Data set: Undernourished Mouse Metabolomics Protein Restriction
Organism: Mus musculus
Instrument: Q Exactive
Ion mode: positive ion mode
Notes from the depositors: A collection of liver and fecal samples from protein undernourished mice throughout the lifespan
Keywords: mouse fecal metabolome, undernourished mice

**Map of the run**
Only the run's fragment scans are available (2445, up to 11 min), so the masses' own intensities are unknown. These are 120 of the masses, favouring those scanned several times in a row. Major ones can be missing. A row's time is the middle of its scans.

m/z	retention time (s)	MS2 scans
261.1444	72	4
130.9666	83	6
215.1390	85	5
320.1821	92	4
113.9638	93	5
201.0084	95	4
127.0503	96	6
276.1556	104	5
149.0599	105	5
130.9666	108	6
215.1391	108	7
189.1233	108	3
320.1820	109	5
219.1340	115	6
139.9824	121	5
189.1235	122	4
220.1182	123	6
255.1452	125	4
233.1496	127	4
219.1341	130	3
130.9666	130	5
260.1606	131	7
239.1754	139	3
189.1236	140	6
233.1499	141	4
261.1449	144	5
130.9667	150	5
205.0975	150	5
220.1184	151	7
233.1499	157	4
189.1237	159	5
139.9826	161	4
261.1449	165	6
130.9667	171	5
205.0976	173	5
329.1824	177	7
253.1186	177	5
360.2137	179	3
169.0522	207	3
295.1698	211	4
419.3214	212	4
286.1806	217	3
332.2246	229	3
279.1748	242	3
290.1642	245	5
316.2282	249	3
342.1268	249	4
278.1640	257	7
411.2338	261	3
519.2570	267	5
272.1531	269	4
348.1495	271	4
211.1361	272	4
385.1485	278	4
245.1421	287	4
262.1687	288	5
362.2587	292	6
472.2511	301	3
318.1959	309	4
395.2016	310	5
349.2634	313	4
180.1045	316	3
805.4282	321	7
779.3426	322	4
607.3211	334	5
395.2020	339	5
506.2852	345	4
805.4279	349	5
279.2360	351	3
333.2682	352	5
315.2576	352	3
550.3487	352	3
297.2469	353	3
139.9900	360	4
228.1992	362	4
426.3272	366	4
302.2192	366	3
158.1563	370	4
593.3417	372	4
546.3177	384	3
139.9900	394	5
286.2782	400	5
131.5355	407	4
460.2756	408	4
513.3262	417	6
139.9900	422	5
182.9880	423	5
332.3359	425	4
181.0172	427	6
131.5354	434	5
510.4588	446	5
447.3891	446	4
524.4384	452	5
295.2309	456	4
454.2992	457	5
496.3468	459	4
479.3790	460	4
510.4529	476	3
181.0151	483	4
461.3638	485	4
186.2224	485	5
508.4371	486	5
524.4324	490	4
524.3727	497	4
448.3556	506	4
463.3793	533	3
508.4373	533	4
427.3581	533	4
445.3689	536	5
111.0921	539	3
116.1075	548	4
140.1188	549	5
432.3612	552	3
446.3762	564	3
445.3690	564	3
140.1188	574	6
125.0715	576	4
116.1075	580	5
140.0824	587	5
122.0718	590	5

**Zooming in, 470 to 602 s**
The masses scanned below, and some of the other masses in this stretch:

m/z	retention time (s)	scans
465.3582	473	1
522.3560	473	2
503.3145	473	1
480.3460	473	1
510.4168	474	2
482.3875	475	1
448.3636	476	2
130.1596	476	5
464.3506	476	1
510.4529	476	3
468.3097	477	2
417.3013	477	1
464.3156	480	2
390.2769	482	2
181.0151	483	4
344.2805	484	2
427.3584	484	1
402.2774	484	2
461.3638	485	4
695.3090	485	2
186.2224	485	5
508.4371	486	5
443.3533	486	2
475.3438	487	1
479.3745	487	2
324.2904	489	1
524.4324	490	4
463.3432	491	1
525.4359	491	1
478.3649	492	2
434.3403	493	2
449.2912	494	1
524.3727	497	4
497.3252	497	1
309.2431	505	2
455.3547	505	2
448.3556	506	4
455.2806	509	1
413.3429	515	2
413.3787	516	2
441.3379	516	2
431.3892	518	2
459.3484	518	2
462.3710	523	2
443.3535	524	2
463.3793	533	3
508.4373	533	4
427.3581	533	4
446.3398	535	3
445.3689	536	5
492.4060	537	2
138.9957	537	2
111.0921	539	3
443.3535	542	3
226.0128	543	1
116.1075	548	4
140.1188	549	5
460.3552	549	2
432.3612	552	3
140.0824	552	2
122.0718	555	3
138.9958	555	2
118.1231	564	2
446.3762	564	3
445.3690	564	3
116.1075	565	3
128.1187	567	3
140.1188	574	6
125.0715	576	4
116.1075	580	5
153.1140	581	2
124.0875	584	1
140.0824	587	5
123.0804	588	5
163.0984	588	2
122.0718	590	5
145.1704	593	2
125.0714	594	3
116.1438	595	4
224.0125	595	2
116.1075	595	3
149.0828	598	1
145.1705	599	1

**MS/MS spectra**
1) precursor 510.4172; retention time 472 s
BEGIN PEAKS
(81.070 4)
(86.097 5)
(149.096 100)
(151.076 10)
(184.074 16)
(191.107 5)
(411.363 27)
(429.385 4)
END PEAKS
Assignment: Formula candidates: C30H56NO5+ 0.66. Under C30H56NO5+: assigned ions: 411.363 C29H47O+, 191.107 C12H15O2+, 151.076 C9H11O2+, 149.096 C10H13O+, 81.070 C6H9+.

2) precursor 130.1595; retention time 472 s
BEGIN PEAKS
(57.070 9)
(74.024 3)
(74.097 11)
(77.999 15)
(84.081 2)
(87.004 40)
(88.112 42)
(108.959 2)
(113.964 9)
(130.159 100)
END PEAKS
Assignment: Composition C8H20N+; not identified further.

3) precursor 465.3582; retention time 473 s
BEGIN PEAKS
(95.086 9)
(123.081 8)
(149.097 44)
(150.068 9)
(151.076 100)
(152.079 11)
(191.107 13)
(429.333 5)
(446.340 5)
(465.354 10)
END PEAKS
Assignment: Likely formula C28H48O5 ([M+H]+, ion C28H49O5+). Confidence 0.90. Likely class: Prenol lipids.
Fragment ions: 95.086 = C7H11+; 123.081 = C8H11O+; 149.097 = C10H13O+; 151.076 = C9H11O2+; 191.107 = C12H15O2+; 465.354 = precursor
Structure candidates for C28H48O5 [M+H]+, most likely first: Cc1c(O)cc2c(c1C)OC(C)(CCCC(C)CCCC(C)(O)CCC(O)C(C)(C)O)CC2 (in silico) 0.13; Cc1cc(O)c(C)c(CCC(C)(O)CCCC(C)CCCC(C)CCCC(C)C(=O)O)c1O (in silico) 0.03; something else 0.84

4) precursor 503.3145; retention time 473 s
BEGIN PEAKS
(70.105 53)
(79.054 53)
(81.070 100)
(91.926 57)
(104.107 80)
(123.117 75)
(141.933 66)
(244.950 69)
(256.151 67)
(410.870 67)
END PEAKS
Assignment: Appears at about the same time as scan 3, and the two masses fit one molecule, C28H48O5, as [M+H]+ there and [M+K]+ here. The ion is then C28H48KO5+.

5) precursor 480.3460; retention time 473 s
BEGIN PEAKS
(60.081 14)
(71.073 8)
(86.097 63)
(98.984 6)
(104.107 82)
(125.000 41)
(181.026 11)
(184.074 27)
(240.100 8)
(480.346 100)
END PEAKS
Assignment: Composition C24H51NO6P+; not identified further. Confidence 1.00. Likely class: Glycerophospholipids.
Fragment ions: 60.081 = C3H10N+; 86.097 = C5H12N+; 98.984 = H4O4P+; 104.107 = C5H14NO+; 125.000 = C2H6O4P+; 181.026 = C5H10O5P+; 184.074 = C5H15NO4P+; 240.100 = C8H19NO5P+; 480.346 = precursor

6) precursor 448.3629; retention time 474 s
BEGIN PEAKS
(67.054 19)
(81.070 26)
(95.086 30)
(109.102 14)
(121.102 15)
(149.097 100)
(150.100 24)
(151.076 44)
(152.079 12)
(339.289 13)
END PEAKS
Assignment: Tentatively Diglyceryl monooleate, CCCCCCCCC=CCCCCCCCC(=O)OCC(O)COCC(O)CO or a related isomer (C24H46O6, [M+NH4]+). Confidence 0.52. Likely class: Glycerolipids.
Fragment ions: 67.054 = C5H7+; 81.070 = C6H9+; 95.086 = C7H11+; 109.102 = C8H13+; 121.102 = C9H13+; 149.097 = C10H13O+; 151.076 = C9H11O2+; 339.289 = C21H39O3+
Structure candidates for C24H46O6 [M+NH4]+, most likely first: Diglyceryl monooleate, CCCCCCCCC=CCCCCCCCC(=O)OCC(O)COCC(O)CO 0.28; [2-(2,3-dihydroxypropoxy)-3-hydroxypropyl] octadec-9-enoate, CCCCCCCCC=CCCCCCCCC(=O)OCC(CO)OCC(O)CO 0.09; CCCCCCCCC=CCCCCCCCC(=O)OC(CO)COCC(O)CO 0.06; something else 0.57

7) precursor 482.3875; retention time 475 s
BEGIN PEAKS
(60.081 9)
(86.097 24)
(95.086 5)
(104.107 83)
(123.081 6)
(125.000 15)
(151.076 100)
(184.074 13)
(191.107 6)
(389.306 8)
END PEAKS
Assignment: Comes out with scan 3, and the two masses fit one molecule, C28H48O5, as [M+H]+ there and [M+NH4]+ here. The ion is then C28H52NO5+.
Fragment ions: 95.086 = C7H11+; 123.081 = C8H11O+; 151.076 = C9H11O2+; 191.107 = C12H15O2+; 389.306 = C25H41O3+

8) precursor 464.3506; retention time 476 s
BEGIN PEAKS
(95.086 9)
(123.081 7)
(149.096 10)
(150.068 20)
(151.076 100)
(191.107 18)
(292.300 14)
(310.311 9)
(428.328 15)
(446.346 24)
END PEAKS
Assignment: Neutral losses: 2 H2O to 428.328. Small ions: 95.086 C7H11+. Formula candidates: C31H46NO2+ 0.11.

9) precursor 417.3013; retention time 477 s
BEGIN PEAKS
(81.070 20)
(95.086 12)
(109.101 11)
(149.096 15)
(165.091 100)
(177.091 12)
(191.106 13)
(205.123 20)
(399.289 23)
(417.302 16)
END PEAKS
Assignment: Composition C26H41O4+; not identified further. Confidence 1.00. Likely class: Prenol lipids.
Fragment ions: 81.070 = C6H9+; 95.086 = C7H11+; 109.101 = C8H13+; 149.096 = C10H13O+; 165.091 = C10H13O2+; 177.091 = C11H13O2+; 191.106 = C12H15O2+; 205.123 = C13H17O2+; 399.289 = C26H39O3+; 417.302 = precursor

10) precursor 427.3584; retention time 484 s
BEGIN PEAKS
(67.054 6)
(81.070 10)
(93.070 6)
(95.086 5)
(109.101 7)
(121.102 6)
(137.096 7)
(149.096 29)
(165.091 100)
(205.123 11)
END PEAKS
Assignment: Composition C29H47O2+; not identified further. Confidence 1.00. Likely class: Prenol lipids.
Fragment ions: 67.054 = C5H7+; 81.070 = C6H9+; 93.070 = C7H9+; 95.086 = C7H11+; 109.101 = C8H13+; 121.102 = C9H13+; 137.096 = C9H13O+; 149.096 = C10H13O+; 165.091 = C10H13O2+; 205.123 = C13H17O2+
Structure candidates for C29H46O2 [M+H]+, most likely first: CC(C)=CCCC(C)=CCCC(C)CCCC1(C)CCc2c(C)c(O)c(C)c(C)c2O1 0.46; CC(C)=CCCC(C)=CCCC(C)=CCCC(C)CCc1c(C)c(O)c(C)c(C)c1O 0.06; something else 0.48

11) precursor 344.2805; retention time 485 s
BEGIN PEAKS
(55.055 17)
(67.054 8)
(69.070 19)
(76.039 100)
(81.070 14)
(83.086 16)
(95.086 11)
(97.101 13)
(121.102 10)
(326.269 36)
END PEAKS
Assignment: Composition C19H38NO4+; not identified further. Confidence 1.00. Likely class: Carboxylic acids and derivatives.
Fragment ions: 55.055 = C4H7+; 67.054 = C5H7+; 69.070 = C5H9+; 76.039 = C2H6NO2+; 81.070 = C6H9+; 83.086 = C6H11+; 95.086 = C7H11+; 97.101 = C7H13+; 121.102 = C9H13+; 326.269 = C19H36NO3+

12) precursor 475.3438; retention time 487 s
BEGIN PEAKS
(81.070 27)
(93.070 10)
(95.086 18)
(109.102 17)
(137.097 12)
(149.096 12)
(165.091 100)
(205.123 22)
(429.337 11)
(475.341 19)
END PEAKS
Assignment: Composition C29H47O5+; not identified further. Confidence 0.99. Likely class: Prenol lipids.
Fragment ions: 81.070 = C6H9+; 93.070 = C7H9+; 95.086 = C7H11+; 109.102 = C8H13+; 137.097 = C9H13O+; 149.096 = C10H13O+; 165.091 = C10H13O2+; 205.123 = C13H17O2+; 429.337 = C28H45O3+; 475.341 = precursor

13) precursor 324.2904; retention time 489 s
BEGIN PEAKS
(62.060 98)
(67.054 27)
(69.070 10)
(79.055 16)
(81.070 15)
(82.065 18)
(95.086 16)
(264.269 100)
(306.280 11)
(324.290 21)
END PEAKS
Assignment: [M+H]+ of NAE 18:2, C20H37NO2 (rule-based lipid annotation). Double-bond position and branching are not determined.
Fragment ions: 62.060 = C2H8NO+; 67.054 = C5H7+; 69.070 = C5H9+; 79.055 = C6H7+; 81.070 = C6H9+; 82.065 = C5H8N+; 95.086 = C7H11+; 264.269 = C18H34N+; 306.280 = C20H36NO+; 324.290 = precursor

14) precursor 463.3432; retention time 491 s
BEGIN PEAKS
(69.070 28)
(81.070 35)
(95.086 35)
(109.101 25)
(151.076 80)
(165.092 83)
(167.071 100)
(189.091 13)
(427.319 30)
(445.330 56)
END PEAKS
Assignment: Composition C28H47O5+; not identified further. Confidence 0.99. Likely class: Prenol lipids.
Fragment ions: 69.070 = C5H9+; 81.070 = C6H9+; 95.086 = C7H11+; 109.101 = C8H13+; 151.076 = C9H11O2+; 165.092 = C10H13O2+; 167.071 = C9H11O3+; 189.091 = C12H13O2+; 427.319 = C28H43O3+; 445.330 = C28H45O4+

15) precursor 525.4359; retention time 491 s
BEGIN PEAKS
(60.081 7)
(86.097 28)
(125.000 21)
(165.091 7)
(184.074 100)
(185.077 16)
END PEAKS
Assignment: Small ions: 86.097 C5H12N+, 60.081 C3H10N+.

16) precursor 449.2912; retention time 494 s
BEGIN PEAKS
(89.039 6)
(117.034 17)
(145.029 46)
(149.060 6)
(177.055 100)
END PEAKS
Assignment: Likely formula C26H40O6 ([M+H]+, ion C26H41O6+). Confidence 0.99. Likely class: Cinnamic acids and derivatives.
Fragment ions: 89.039 = C7H5+; 117.034 = C8H5O+; 145.029 = C9H5O2+; 149.060 = C9H9O2+; 177.055 = C10H9O3+
Structure candidates for C26H40O6 [M+H]+, most likely first: 16-feruloyloxypalmitic acid, COc1cc(C=CC(=O)OCCCCCCCCCCCCCCCC(=O)O)ccc1O 0.48; COC(=O)CCCCCCCCCCCCCCOC(=O)C=Cc1ccc(O)c(OC)c1 (in silico) 0.03; something else 0.49

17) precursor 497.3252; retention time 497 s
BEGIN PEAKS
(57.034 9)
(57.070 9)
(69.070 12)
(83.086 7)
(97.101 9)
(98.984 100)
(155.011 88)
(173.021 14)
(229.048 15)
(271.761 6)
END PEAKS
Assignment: [M+H]+ of LPG O-18:1, C24H49O8P. Confidence 0.93.
Fragment ions: 57.034 = C3H5O+; 57.070 = C4H9+; 69.070 = C5H9+; 83.086 = C6H11+; 97.101 = C7H13+; 98.984 = H4O4P+; 155.011 = C3H8O5P+; 173.021 = C3H10O6P+; 229.048 = C6H14O7P+

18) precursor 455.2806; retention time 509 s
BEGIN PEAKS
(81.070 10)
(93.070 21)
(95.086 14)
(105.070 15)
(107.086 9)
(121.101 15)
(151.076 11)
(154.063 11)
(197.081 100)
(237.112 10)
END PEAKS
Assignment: Formula candidates: C28H39O5+ 0.60. Under C28H39O5+: assigned ions: 237.112 C13H17O4+, 197.081 C10H13O4+, 151.076 C9H11O2+, 121.101 C9H13+, 107.086 C8H11+, 105.070 C8H9+, 95.086 C7H11+, 93.070 C7H9+, 81.070 C6H9+.

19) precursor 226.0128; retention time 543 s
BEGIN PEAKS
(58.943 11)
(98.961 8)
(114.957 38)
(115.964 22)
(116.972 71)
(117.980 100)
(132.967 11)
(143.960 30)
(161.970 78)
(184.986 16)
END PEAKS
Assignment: Reads as inorganic or metal-containing ion. Confidence 0.80.

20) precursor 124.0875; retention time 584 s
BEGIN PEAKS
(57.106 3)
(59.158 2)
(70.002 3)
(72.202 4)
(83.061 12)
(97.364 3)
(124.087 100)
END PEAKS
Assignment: Composition C6H10N3+; not identified further. This scan alone may not settle the call.

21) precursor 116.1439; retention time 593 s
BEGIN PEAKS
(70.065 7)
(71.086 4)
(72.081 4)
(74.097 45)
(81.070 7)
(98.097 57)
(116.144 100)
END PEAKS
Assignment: Likely formula C7H17N ([M+H]+, ion C7H18N+).

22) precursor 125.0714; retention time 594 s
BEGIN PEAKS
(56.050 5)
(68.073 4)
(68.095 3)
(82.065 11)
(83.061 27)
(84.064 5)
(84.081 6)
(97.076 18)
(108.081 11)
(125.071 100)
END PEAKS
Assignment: Likely formula C6H8N2O ([M+H]+, ion C6H9N2O+). Confidence 0.75.
Fragment ions: 56.050 = C3H6N+; 82.065 = C5H8N+; 83.061 = C4H7N2+; 97.076 = C5H9N2+; 125.071 = precursor

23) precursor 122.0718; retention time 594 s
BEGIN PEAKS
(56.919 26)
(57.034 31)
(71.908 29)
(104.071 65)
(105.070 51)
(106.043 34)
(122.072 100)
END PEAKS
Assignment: Composition C6H8N3+; not identified further. This scan alone may not settle the call.

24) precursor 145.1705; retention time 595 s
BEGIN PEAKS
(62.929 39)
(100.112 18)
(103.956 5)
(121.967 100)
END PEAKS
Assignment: Likely formula C8H20N2 ([M+H]+, ion C8H21N2+). Much of the strong signal is not assigned to this ion.

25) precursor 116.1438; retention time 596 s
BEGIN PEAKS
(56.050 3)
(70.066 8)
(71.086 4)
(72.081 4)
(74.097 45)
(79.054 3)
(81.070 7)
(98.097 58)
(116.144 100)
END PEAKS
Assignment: Likely formula C7H17N ([M+H]+, ion C7H18N+).

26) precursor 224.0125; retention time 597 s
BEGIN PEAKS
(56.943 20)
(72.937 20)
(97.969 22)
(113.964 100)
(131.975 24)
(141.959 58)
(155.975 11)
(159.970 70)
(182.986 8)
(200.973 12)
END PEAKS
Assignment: Reads as inorganic or metal-containing ion. Confidence 0.80.

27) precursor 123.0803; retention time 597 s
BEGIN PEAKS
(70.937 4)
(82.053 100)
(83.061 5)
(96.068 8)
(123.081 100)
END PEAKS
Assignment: Tentative composition C8H11O+. This scan alone may not settle the call.

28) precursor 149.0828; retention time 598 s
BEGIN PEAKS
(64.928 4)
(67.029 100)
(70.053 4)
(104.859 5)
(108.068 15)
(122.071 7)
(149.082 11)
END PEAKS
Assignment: Likely formula C7H8N4 ([M+H]+, ion C7H9N4+). Confidence 0.86.
Fragment ions: 67.029 = C3H3N2+; 108.068 = C6H8N2+•; 122.071 = C6H8N3+; 149.082 = precursor
Structure candidates for C7H8N4 [M+H]+, most likely first: (2,6-dimethylpyrimidin-4-yl)cyanamide, Cc1cc(NC#N)nc(C)n1 0.14; 5,7-dimethyl-[1,2,4]triazolo[1,5-a]pyrimidine, Cc1cc(C)n2ncnc2n1 0.10; 5,7-dimethyl-[1,2,4]triazolo[4,3-c]pyrimidine, Cc1cc2nncn2c(C)n1 0.05; 5,7-Dimethyl-[1,2,4]triazolo[4,3-a]pyrimidine, Cc1cc(C)n2cnnc2n1 0.03; something else 0.68

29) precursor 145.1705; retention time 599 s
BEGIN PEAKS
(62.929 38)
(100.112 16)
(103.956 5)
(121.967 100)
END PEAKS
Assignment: Likely formula C8H20N2 ([M+H]+, ion C8H21N2+). Much of the strong signal is not assigned to this ion.

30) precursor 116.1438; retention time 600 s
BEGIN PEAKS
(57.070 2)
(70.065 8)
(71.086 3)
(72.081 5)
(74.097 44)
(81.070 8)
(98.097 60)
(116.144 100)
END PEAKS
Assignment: Likely formula C7H17N ([M+H]+, ion C7H18N+).

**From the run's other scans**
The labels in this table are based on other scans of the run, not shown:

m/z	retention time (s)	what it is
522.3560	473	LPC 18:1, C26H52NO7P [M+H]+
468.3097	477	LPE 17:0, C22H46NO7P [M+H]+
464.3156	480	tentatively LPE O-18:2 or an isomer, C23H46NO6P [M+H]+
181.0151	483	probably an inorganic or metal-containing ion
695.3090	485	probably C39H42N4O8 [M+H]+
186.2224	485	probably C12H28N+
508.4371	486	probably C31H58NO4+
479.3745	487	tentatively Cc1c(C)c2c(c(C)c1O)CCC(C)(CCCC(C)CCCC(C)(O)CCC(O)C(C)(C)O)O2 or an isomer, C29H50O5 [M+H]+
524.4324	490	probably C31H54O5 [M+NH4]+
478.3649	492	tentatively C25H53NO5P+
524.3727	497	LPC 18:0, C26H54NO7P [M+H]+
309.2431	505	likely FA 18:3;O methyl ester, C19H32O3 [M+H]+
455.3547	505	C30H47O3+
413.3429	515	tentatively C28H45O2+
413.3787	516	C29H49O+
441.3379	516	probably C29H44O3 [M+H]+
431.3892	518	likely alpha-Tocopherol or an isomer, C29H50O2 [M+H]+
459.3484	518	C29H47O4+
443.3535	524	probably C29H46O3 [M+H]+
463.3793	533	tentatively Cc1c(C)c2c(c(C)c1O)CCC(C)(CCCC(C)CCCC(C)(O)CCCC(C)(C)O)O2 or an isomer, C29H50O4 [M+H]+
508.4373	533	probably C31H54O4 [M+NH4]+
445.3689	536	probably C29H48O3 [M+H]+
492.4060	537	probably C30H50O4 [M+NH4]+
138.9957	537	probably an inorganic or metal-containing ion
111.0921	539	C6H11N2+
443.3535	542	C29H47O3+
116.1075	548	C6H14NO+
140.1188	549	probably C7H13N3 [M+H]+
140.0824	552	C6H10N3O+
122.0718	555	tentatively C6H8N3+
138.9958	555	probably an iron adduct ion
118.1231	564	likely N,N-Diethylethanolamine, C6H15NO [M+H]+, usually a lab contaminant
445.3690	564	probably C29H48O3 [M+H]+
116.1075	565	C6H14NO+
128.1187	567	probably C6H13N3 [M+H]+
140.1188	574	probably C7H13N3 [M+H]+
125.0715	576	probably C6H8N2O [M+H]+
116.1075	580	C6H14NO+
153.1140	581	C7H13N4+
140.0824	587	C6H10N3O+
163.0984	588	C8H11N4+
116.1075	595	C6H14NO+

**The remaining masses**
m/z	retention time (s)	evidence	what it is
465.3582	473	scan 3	probably C28H48O5 [M+H]+
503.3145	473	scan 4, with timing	probably [M+K]+ of the molecule that gives 465.3582 (C28H48O5)
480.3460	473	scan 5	C24H51NO6P+
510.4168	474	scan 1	no label
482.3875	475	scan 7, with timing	probably [M+NH4]+ of the molecule that gives 465.3582 (C28H48O5)
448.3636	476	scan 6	tentatively Diglyceryl monooleate or an isomer, C24H46O6 [M+NH4]+
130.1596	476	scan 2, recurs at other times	probably C8H20N+ (perhaps background, or a peak's tail)
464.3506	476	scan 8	no label
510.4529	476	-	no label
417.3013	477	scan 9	C26H41O4+
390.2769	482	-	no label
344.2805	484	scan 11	C19H38NO4+
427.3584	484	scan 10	C29H47O2+
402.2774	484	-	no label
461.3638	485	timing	probably [M+H-H2O]+ of the molecule that gives 479.3745 (C29H50O5)
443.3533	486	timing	probably [M+H-2H2O]+ of the molecule that gives 479.3745 (C29H50O5)
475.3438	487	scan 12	C29H47O5+
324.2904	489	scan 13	NAE 18:2, C20H37NO2 [M+H]+
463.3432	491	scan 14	C28H47O5+
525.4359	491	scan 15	no label
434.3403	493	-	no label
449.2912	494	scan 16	probably C26H40O6 [M+H]+
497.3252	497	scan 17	LPG O-18:1, C24H49O8P [M+H]+
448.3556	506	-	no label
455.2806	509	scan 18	no label
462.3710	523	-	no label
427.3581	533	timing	probably [M+H-2H2O]+ of the molecule that gives 463.3793 (C29H50O4)
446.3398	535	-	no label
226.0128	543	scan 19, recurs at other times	probably an inorganic or metal-containing ion (perhaps background, or a peak's tail)
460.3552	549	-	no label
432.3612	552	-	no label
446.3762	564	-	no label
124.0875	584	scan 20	probably C6H10N3+
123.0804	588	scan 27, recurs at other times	tentatively C8H11O+ (perhaps background, or a peak's tail)
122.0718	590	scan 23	probably C6H8N3+
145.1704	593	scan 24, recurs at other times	probably C8H20N2 [M+H]+ (the spectrum may be mixed) (perhaps background, or a peak's tail)
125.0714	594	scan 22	probably C6H8N2O [M+H]+
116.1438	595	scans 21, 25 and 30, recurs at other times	probably C7H17N [M+H]+ (perhaps background, or a peak's tail)
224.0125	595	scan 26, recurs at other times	probably an inorganic or metal-containing ion (perhaps background, or a peak's tail)
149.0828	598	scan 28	probably C7H8N4 [M+H]+
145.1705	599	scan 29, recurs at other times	probably C8H20N2 [M+H]+ (the spectrum may be mixed) (perhaps background, or a peak's tail)

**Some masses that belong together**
- At 473 s, 3 masses probably come from one molecule, C28H48O5: 465.3582 [M+H]+, 482.3875 [M+NH4]+ and 503.3145 [M+K]+.
- At 487 s, 3 masses probably come from one molecule, tentatively Cc1c(C)c2c(c(C)c1O)CCC(C)(CCCC(C)CCCC(C)(O)CCC(O)C(C)(C)O)O2 or an isomer (C29H50O5): 479.3745 [M+H]+, 461.3638 [M+H-H2O]+ and 443.3533 [M+H-2H2O]+.
- At 533 s, 2 masses probably come from one molecule, tentatively Cc1c(C)c2c(c(C)c1O)CCC(C)(CCCC(C)CCCC(C)(O)CCCC(C)(C)O)O2 or an isomer (C29H50O4): 463.3793 [M+H]+ and 427.3581 [M+H-2H2O]+.